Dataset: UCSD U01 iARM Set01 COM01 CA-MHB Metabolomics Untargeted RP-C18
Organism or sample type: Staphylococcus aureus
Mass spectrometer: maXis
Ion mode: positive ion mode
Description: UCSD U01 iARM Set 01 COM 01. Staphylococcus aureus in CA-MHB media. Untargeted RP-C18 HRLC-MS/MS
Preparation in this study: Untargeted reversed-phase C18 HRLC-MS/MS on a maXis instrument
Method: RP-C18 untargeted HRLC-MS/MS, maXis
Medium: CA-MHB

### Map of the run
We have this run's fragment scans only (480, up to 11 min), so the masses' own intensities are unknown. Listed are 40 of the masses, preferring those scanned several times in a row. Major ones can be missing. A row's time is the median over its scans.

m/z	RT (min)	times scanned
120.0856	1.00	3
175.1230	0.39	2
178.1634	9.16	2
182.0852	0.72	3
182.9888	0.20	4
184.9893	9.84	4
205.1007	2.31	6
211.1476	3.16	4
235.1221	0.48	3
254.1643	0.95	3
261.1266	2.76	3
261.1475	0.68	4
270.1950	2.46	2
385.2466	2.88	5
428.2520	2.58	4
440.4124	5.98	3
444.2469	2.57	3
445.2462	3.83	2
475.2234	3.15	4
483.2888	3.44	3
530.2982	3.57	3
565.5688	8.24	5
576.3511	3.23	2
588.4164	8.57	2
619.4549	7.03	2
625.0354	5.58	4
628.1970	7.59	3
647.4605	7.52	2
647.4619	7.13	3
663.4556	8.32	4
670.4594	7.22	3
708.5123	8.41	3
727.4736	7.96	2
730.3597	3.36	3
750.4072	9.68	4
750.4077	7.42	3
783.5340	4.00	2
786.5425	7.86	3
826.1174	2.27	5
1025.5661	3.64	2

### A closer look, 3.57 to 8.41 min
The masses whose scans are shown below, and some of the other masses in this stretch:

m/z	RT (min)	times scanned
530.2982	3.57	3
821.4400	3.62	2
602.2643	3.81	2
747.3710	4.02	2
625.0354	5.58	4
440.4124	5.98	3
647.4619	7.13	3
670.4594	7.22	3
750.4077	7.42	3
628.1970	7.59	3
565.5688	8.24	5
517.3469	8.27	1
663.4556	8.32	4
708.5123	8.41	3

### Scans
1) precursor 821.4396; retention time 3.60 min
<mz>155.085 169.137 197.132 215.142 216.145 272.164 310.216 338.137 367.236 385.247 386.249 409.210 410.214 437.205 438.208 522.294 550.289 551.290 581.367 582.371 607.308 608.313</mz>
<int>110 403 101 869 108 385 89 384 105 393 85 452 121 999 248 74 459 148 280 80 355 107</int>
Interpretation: Ion C38H61N8O12+, likely [M+H]+ of C38H60N8O12; structure open.
Structure candidates for C38H60N8O12 [M+H]+, most likely first:
  CC(C)CC(NC(=O)C(NC(=O)C1CCCN1C(=O)C(CCC(=O)O)NC(=O)C1CCC(=O)N1)C(C)C)C(=O)NCC(=O)N1CCCC1C(=O)NC(C(=O)O)C(C)C (in silico): 20%
  none of these: 80%
Assigned peaks:
  155.085 C12H11+
  197.132 C15H17+
  215.142 C15H19O+
  310.216 C21H28NO+

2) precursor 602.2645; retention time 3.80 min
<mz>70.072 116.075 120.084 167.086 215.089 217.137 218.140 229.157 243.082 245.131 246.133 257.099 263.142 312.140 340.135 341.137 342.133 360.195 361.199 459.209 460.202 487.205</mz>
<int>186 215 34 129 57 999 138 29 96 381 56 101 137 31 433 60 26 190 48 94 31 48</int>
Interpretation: Ion C29H40N5O7S+, likely [M+H]+ of C29H39N5O7S; structure open.
Structure candidates for C29H39N5O7S [M+H]+, most likely first:
  CSCCC(NC(=O)C1CCC(=O)N1)C(=O)N1CCCC1C(=O)NC(Cc1ccccc1)C(=O)N1CCCC1C(=O)O (in silico): 22%
  none of these: 78%
Assigned peaks:
  217.137 C10H21N2OS+
  257.099 C16H17OS+

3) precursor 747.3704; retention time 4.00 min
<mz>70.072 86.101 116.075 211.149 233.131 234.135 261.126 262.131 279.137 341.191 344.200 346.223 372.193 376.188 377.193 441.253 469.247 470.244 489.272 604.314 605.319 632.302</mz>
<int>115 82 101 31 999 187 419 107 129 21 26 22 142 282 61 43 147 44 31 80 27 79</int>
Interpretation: Ion C39H51N6O9+, likely [M+H]+ of C39H50N6O9; structure open. Class: Polypeptides.
Assigned peaks:
  233.131 C18H17+
  372.193 C20H26N3O4+

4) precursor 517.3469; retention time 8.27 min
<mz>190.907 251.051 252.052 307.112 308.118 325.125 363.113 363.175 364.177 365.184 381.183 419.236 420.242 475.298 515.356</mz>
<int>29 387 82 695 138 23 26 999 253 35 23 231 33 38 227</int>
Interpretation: Ion C31H50O4P+, likely [M+H]+ of C31H49O4P; structure open. Class: Organic phosphoric acids and derivatives.
Structure candidates for C31H49O4P [M+H]+, most likely first:
  CC(C)OP(=O)(Oc1ccc(C(C)(C)C)cc1C(C)(C)C)Oc1ccc(C(C)(C)C)cc1C(C)(C)C (in silico): 14%
  CCCOP(=O)(Oc1ccc(C(C)(C)C)cc1C(C)(C)C)Oc1ccc(C(C)(C)C)cc1C(C)(C)C (in silico): 6%
  none of these: 80%
Assigned peaks:
  307.112 C16H20O4P+
  363.175 C20H28O4P+ (C11H22 lost)
  419.236 C24H36O4P+ (C7H14 lost)

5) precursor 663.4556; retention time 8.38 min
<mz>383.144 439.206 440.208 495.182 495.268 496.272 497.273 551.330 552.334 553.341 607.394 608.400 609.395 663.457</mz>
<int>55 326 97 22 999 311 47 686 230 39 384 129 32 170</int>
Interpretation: Putatively Tris(2,4-di-tert-butylphenyl)phosphate (C42H63O4P, [M+H]+): O=P(Oc1ccc(C(C)(C)C)cc1C(C)(C)C)(Oc1ccc(C(C)(C)C)cc1C(C)(C)C)Oc1ccc(C(C)(C)C)cc1C(C)(C)C.
Assigned peaks:
  383.144 C22H24O4P+
  439.206 C26H32O4P+
  495.268 C30H40O4P+ (C12H24 lost)
  551.330 C34H48O4P+ (C8H16 lost)
  553.341 C34H50O4P+ (C8H14 lost)
  607.394 C38H56O4P+ (C4H8 lost)

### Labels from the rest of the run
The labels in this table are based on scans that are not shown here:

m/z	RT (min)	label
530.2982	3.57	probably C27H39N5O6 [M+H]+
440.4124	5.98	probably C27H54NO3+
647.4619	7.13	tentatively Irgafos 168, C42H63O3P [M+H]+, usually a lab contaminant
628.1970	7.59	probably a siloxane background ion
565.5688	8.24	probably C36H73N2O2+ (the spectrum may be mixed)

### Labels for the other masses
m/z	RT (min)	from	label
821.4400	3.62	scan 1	probably C38H60N8O12 [M+H]+
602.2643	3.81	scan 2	probably C29H39N5O7S [M+H]+
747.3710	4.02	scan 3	probably C39H50N6O9 [M+H]+
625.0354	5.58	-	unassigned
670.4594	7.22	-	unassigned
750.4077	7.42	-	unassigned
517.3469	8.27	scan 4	probably C31H49O4P [M+H]+
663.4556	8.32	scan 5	putatively Tris(2,4-di-tert-butylphenyl)phosphate, C42H63O4P [M+H]+, usually a lab contaminant
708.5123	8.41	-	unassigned